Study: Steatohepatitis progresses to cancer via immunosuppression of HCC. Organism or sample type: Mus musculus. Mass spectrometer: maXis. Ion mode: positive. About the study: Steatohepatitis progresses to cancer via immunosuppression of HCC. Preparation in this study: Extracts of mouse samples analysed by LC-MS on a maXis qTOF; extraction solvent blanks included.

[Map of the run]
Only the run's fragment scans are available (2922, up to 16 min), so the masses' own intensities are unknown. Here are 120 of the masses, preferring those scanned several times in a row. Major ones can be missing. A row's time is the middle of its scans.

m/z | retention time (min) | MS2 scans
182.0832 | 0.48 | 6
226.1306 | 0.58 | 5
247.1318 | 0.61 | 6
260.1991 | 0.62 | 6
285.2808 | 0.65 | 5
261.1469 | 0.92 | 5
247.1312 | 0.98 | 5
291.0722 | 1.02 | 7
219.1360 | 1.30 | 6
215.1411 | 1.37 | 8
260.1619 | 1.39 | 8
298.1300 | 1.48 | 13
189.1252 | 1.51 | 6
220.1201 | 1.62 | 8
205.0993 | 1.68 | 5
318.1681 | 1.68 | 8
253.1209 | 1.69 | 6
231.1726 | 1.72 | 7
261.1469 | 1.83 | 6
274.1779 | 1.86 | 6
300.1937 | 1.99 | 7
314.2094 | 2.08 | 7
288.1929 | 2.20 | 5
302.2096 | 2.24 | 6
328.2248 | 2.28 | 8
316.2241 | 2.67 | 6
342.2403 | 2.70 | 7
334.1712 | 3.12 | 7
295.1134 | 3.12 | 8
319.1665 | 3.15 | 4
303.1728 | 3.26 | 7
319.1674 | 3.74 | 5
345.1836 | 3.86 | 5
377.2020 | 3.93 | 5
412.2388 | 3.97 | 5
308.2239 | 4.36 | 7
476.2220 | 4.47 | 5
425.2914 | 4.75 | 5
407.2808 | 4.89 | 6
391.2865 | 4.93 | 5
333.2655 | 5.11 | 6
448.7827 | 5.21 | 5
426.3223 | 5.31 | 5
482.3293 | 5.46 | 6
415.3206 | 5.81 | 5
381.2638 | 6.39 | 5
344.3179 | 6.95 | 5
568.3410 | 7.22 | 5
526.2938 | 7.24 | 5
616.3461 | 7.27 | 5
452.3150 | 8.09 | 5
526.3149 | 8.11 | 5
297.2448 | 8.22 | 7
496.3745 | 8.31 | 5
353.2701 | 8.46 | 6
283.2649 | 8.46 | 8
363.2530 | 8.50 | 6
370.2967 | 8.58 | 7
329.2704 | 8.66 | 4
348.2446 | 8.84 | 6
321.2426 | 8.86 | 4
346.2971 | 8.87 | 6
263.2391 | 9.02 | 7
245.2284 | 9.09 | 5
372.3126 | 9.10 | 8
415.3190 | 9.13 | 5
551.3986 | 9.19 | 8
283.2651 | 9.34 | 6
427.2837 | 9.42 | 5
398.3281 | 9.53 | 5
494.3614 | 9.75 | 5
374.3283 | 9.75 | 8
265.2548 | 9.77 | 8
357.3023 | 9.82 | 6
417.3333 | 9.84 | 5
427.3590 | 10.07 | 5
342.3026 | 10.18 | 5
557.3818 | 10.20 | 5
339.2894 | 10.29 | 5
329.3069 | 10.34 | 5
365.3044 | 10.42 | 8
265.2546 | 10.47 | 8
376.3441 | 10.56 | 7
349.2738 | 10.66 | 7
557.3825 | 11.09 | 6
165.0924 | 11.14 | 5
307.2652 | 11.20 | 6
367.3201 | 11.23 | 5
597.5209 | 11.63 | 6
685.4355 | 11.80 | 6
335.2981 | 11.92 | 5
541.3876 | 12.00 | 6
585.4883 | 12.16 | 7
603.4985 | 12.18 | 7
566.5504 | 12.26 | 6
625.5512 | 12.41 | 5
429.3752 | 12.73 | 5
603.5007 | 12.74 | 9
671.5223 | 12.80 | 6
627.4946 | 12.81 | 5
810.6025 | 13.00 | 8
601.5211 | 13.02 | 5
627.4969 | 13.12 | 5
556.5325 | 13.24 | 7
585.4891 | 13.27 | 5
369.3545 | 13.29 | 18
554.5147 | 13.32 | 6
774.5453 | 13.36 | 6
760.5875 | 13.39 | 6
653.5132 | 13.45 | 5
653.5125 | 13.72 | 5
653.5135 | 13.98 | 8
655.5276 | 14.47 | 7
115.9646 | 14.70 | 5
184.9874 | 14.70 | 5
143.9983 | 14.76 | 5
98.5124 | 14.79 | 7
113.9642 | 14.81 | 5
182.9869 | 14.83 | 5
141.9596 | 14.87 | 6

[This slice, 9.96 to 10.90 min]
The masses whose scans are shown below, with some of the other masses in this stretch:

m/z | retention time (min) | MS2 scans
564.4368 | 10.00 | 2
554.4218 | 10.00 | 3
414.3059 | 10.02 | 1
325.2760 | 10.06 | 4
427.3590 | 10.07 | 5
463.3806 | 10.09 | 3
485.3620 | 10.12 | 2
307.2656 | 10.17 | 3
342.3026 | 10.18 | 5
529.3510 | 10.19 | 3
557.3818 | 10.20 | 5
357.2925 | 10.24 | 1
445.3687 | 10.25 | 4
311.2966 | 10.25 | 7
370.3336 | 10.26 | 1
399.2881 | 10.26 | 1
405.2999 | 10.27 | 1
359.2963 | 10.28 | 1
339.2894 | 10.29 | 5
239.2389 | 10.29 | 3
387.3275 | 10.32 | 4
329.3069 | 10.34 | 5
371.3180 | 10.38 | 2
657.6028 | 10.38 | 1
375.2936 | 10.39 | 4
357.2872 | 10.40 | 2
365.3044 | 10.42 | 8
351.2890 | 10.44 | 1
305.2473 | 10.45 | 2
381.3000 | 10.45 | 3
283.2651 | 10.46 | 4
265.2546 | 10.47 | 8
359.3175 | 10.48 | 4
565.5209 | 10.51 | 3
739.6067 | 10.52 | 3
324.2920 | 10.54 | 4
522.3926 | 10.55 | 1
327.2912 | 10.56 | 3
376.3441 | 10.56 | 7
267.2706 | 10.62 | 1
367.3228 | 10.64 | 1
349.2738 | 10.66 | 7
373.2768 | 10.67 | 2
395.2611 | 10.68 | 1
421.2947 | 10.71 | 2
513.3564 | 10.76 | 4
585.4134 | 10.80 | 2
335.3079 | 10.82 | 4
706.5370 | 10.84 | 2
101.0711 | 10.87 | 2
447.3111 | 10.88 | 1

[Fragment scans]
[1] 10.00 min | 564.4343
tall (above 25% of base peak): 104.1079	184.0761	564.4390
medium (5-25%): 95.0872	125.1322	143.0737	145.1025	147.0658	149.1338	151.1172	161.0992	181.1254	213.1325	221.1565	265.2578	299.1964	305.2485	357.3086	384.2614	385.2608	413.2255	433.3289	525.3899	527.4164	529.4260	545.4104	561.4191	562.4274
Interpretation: Small ions: 149.1338 C11H17+, 145.1025 C11H13+, 125.1322 C9H17+, 104.1079 C5H14NO+, 95.0872 C7H11+. Possible markers: 104.1079 (choline).

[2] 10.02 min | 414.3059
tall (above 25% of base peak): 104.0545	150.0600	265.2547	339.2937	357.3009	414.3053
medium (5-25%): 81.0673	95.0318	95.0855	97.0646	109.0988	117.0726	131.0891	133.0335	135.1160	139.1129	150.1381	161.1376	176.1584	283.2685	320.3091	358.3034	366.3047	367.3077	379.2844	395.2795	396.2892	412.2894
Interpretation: C23H44NO3S+; most likely C23H43NO3S as [M+H]+. No structure assigned. Estimated probability 0.97.
Assigned peaks: 95.0855: C7H11+ | 97.0646: C6H9O+ | 104.0545: C4H10NS+ | 117.0726: C6H13S+ | 131.0891: C7H15S+ | 133.0335: C5H9O2S+ | 139.1129: C9H15O+ | 150.0600: C5H12NO2S+ | 161.1376: C9H21S+ | 265.2547: C18H33O+ | 339.2937: C21H39O3+ (C2H5NS lost) | 366.3047: C22H40NO3+ (CH4S lost) | 414.3053: C23H44NO3S+ (precursor)

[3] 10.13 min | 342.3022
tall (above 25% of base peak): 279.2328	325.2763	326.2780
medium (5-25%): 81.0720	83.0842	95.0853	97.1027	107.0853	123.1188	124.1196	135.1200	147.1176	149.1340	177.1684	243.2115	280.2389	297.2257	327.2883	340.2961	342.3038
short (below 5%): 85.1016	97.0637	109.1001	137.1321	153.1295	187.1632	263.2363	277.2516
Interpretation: A weak lead: FA 18:2;O ethyl ester, C20H36O3, [M+NH4]+. Estimated probability 0.57.
Assigned peaks: 85.1016: C6H13+ | 95.0853: C7H11+ | 97.1027: C7H13+ | 107.0853: C8H11+ | 137.1321: C10H17+ | 147.1176: C11H15+ | 149.1340: C11H17+ | 243.2115: C18H27+ | 263.2363: C18H31O+ | 277.2516: C19H33O+ | 279.2328: C18H31O2+ | 325.2763: C20H37O3+ (NH3 lost) | 342.3038: C20H40NO3+ (precursor)

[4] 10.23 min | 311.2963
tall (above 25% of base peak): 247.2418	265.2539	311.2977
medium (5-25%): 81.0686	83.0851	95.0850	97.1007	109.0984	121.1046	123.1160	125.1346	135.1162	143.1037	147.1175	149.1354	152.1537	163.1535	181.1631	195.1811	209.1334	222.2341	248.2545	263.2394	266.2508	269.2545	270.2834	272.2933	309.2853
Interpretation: The ion is C20H39O2+. Possibly formed in the source. Estimated probability 1.00.
Assigned peaks: 83.0851: C6H11+ | 95.0850: C7H11+ | 97.1007: C7H13+ | 123.1160: C9H15+ | 135.1162: C10H15+ | 147.1175: C11H15+ | 247.2418: C18H31+ | 263.2394: C18H31O+ | 265.2539: C18H33O+ (C2H6O lost) | 311.2977: C20H39O2+ (precursor)

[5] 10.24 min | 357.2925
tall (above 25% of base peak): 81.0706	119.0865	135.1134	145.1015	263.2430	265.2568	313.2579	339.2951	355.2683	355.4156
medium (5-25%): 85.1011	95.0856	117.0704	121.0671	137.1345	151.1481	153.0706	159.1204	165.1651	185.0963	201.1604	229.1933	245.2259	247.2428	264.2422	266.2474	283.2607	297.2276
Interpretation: Small ions: 165.1651 C12H21+, 145.1015 C11H13+, 119.0865 C9H11+, 117.0704 C9H9+, 85.1011 C6H13+, 81.0706 C6H9+.

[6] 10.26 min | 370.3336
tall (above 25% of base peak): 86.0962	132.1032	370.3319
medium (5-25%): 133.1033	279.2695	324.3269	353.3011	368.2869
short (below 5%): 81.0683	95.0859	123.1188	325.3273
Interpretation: C22H44NO3+; most likely C22H43NO3 as [M+H]+. No structure assigned. Estimated probability 0.92. Class: Carboxylic acids and derivatives.
Assigned peaks: 86.0962: C5H12N+ | 95.0859: C7H11+ | 132.1032: C6H14NO2+ | 279.2695: C19H35O+ (C3H9NO2 lost) | 324.3269: C21H42NO+ (CH2O2 lost) | 370.3319: C22H44NO3+ (precursor)
Possible structures for C22H43NO3 [M+H]+ (probability): Leu-C16:0, CCCCCCCCCCCCCCCC(=O)NC(CC(C)C)C(=O)O 37% | N-Palmitoyl isoleucine, CCCCCCCCCCCCCCCC(=O)NC(C(=O)O)C(C)CC 15% | not listed 48%

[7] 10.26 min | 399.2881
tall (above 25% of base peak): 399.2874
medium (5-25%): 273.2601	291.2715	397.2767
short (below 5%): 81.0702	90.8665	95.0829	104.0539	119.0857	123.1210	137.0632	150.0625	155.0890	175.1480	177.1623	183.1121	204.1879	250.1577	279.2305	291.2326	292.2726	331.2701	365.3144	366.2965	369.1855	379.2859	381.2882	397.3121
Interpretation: Small ions: 81.0702 C6H9+.

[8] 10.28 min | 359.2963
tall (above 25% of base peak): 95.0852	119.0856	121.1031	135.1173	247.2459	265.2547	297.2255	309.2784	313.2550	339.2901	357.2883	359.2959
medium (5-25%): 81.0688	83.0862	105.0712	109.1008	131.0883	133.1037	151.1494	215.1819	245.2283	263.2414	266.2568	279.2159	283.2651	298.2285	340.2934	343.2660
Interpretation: Ion formula probably C24H39O2+. This spectrum alone may not be enough to confirm it.

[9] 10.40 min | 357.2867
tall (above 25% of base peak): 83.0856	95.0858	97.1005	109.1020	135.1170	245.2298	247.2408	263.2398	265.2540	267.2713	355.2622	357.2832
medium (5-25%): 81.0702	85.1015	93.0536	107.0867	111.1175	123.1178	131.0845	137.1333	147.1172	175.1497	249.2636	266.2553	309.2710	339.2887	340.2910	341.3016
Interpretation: Small ions: 147.1172 C11H15+, 137.1333 C10H17+, 123.1178 C9H15+, 111.1175 C8H15+, 109.1020 C8H13+, 107.0867 C8H11+, 97.1005 C7H13+, 95.0858 C7H11+, 85.1015 C6H13+, 83.0856 C6H11+, 81.0702 C6H9+.

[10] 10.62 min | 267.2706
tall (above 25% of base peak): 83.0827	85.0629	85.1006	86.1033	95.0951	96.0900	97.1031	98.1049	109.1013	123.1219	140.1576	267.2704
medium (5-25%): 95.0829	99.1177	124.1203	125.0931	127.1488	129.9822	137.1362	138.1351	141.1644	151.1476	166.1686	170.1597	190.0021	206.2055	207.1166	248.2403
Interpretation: Ion formula probably C18H35O+.

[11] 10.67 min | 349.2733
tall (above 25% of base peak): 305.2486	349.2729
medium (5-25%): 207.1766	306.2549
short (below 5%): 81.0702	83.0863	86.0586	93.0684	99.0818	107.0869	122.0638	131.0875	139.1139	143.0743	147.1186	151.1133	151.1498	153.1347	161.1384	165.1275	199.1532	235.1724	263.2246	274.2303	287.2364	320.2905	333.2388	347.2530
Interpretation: Ion formula probably C22H37O3+. This scan alone may not settle the call. Estimated probability 0.82.
Assigned peaks: 81.0702: C6H9+ | 83.0863: C6H11+ | 99.0818: C6H11O+ | 107.0869: C8H11+ | 131.0875: C10H11+ | 147.1186: C11H15+ | 151.1133: C10H15O+ | 151.1498: C11H19+ | 165.1275: C11H17O+ | 207.1766: C14H23O+ | 287.2364: C20H31O+ (C2H6O2 lost) | 305.2486: C20H33O2+ (C2H4O lost) | 349.2729: C22H37O3+ (precursor)

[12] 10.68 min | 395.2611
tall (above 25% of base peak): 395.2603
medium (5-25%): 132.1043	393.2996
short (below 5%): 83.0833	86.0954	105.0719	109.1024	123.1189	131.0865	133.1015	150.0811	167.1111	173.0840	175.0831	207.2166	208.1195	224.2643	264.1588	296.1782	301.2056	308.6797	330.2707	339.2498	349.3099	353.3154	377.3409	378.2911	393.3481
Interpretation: Small ions: 133.1015 C10H13+, 131.0865 C10H11+, 109.1024 C8H13+.

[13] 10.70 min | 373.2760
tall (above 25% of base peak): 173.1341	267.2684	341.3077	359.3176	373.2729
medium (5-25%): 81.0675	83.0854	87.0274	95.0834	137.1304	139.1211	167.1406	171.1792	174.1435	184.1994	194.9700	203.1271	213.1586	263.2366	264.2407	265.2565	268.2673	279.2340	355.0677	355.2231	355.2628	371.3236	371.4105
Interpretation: Ion formula probably C24H37O3+. This scan alone may not settle the call. Much of the strong signal is not assigned to this ion.

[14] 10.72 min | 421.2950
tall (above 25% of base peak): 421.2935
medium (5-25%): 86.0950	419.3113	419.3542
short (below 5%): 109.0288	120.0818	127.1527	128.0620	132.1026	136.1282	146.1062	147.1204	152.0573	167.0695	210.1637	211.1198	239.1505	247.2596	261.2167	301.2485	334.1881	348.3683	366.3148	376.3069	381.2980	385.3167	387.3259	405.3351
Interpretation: Precursor loses HCl to 385.3167. Small ions: 120.0818 C8H10N+. Possible markers: 120.0818 (phenylalanine immonium).

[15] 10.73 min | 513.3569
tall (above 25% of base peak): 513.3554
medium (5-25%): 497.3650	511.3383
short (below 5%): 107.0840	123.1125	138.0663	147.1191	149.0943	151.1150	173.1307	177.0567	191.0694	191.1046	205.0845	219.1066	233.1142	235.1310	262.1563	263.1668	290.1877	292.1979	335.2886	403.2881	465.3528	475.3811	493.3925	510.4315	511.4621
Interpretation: Ion formula probably C30H50NaO5+.

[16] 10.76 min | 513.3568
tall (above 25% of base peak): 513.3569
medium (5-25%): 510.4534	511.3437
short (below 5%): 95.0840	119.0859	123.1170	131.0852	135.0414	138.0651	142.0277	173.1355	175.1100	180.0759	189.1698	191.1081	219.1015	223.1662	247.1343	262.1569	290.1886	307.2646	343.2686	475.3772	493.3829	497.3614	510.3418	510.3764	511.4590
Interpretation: Ion formula probably C30H50NaO5+. This scan alone may not settle the call.

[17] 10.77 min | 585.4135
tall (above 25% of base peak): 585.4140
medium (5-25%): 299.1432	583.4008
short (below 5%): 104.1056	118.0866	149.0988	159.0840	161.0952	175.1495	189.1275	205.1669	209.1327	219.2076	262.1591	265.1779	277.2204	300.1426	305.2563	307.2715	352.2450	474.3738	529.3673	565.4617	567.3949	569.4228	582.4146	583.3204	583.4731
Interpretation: Small ions: 118.0866 C5H12NO2+.

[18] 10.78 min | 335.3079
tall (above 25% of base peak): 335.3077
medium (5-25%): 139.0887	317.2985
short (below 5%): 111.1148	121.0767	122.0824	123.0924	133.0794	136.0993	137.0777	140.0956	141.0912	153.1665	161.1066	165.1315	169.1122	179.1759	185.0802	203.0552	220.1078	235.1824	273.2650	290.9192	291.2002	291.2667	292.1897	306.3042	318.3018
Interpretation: Ion formula probably C21H39N2O+. This scan alone may not settle the call. Estimated probability 0.74.
Assigned peaks: 121.0767: C7H9N2+ | 123.0924: C7H11N2+ | 235.1824: C14H23N2O+ | 317.2985: C21H37N2+ (H2O lost) | 335.3077: C21H39N2O+ (precursor)

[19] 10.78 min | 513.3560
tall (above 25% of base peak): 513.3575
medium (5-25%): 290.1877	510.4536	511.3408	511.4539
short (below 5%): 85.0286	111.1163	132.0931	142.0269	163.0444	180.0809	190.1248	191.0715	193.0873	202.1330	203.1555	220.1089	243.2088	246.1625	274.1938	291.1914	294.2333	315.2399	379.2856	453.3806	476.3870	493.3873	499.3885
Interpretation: Ion formula probably C30H50NaO5+. This scan alone may not settle the call.

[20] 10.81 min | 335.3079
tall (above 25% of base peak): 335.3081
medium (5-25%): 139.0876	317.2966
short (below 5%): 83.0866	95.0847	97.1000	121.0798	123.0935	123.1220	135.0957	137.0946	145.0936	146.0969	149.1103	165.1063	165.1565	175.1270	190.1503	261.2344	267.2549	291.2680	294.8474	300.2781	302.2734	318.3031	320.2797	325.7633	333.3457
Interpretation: Ion formula probably C21H39N2O+. Estimated probability 0.75.
Assigned peaks: 83.0866: C6H11+ | 95.0847: C7H11+ | 123.0935: C7H11N2+ | 139.0876: C7H11N2O+ | 146.0969: C10H12N+ | 261.2344: C17H29N2+ (C4H10O lost) | 291.2680: C20H35O+ (CH4N2 lost) | 317.2966: C21H37N2+ (H2O lost) | 335.3081: C21H39N2O+ (precursor)

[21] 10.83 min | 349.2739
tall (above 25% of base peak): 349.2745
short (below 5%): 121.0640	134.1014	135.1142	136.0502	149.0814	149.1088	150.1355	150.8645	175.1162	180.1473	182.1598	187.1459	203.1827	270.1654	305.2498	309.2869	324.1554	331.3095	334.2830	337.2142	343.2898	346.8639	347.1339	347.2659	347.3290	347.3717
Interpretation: Ion formula probably C22H37O3+. This scan alone may not settle the call.

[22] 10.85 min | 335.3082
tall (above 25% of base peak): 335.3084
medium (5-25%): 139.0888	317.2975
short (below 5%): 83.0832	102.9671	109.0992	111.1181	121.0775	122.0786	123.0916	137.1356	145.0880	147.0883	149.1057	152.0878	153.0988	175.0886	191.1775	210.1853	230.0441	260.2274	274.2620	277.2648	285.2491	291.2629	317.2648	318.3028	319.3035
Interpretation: Ion formula probably C21H39N2O+. This scan alone may not settle the call.

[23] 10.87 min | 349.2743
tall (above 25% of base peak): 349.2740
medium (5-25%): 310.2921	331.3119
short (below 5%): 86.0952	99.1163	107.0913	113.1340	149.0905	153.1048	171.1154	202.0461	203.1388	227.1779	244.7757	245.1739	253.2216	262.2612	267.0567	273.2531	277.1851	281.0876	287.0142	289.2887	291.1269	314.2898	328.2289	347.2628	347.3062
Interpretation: Small ions: 113.1340 C8H17+, 99.1163 C7H15+.

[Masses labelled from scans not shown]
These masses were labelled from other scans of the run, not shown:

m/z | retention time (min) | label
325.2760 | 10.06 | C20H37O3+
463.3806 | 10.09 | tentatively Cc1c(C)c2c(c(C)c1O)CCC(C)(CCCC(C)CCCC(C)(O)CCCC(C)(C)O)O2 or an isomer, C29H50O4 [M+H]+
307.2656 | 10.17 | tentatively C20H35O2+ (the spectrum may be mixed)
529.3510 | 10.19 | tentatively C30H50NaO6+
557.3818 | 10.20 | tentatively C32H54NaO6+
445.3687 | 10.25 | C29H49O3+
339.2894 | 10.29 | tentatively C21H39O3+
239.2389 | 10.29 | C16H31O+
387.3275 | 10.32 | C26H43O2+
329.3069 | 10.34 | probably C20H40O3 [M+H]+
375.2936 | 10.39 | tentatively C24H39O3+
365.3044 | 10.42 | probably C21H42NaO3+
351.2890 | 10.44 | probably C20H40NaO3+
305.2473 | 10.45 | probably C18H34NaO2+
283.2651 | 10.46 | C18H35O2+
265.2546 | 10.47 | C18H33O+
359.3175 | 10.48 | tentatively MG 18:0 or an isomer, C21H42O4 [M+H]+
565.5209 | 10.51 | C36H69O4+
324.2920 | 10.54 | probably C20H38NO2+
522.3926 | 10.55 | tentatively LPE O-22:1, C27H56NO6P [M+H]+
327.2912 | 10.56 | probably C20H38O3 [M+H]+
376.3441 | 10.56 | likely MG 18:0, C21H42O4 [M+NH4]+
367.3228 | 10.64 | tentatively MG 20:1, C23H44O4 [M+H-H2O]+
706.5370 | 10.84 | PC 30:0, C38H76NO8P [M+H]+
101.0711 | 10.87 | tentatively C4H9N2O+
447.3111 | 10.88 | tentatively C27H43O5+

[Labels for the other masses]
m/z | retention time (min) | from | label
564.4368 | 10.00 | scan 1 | not assigned
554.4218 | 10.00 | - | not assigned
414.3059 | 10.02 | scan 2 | probably C23H43NO3S [M+H]+
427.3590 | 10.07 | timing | probably [M+H-2H2O]+ of the molecule that gives 463.3806 (C29H50O4)
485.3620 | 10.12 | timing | probably [M+Na]+ of the molecule that gives 463.3806 (C29H50O4)
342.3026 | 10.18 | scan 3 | tentatively FA 18:2;O ethyl ester, C20H36O3 [M+NH4]+
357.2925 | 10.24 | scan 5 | not assigned
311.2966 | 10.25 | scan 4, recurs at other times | C20H39O2+ (perhaps background, or a peak's tail)
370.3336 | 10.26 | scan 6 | probably C22H43NO3 [M+H]+
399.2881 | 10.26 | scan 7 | not assigned
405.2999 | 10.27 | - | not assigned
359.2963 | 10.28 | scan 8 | tentatively C24H39O2+
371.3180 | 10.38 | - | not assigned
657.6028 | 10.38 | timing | probably [2M+H]+ of the molecule that gives 329.3069 (C20H40O3)
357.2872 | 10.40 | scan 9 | not assigned
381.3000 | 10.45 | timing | probably [M+Na]+ of the molecule that gives 359.3175 (tentatively MG 18:0 or an isomer)
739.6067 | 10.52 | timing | probably [2M+Na]+ of the molecule that gives 376.3441 (likely MG 18:0)
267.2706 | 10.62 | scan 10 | tentatively C18H35O+
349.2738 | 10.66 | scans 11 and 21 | tentatively C22H37O3+
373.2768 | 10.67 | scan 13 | tentatively C24H37O3+ (the spectrum may be mixed)
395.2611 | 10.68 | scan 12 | not assigned
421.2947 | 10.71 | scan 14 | not assigned
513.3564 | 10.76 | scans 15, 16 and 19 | tentatively C30H50NaO5+
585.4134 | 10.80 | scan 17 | not assigned
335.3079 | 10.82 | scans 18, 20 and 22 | tentatively C21H39N2O+

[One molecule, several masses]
- At 10.09 min, 3 masses probably come from one molecule, tentatively Cc1c(C)c2c(c(C)c1O)CCC(C)(CCCC(C)CCCC(C)(O)CCCC(C)(C)O)O2 or an isomer (C29H50O4): 463.3806 [M+H]+, 485.3620 [M+Na]+ and 427.3590 [M+H-2H2O]+.
- At 10.34 min, 2 masses probably come from one molecule, C20H40O3: 329.3069 [M+H]+ and 657.6028 [2M+H]+.
- At 10.48 min, 2 masses probably come from one molecule, tentatively MG 18:0 or an isomer (C21H42O4): 359.3175 [M+H]+ and 381.3000 [M+Na]+.
- At 10.56 min, 2 masses probably come from one molecule, likely MG 18:0 (C21H42O4): 376.3441 [M+NH4]+ and 739.6067 [2M+Na]+.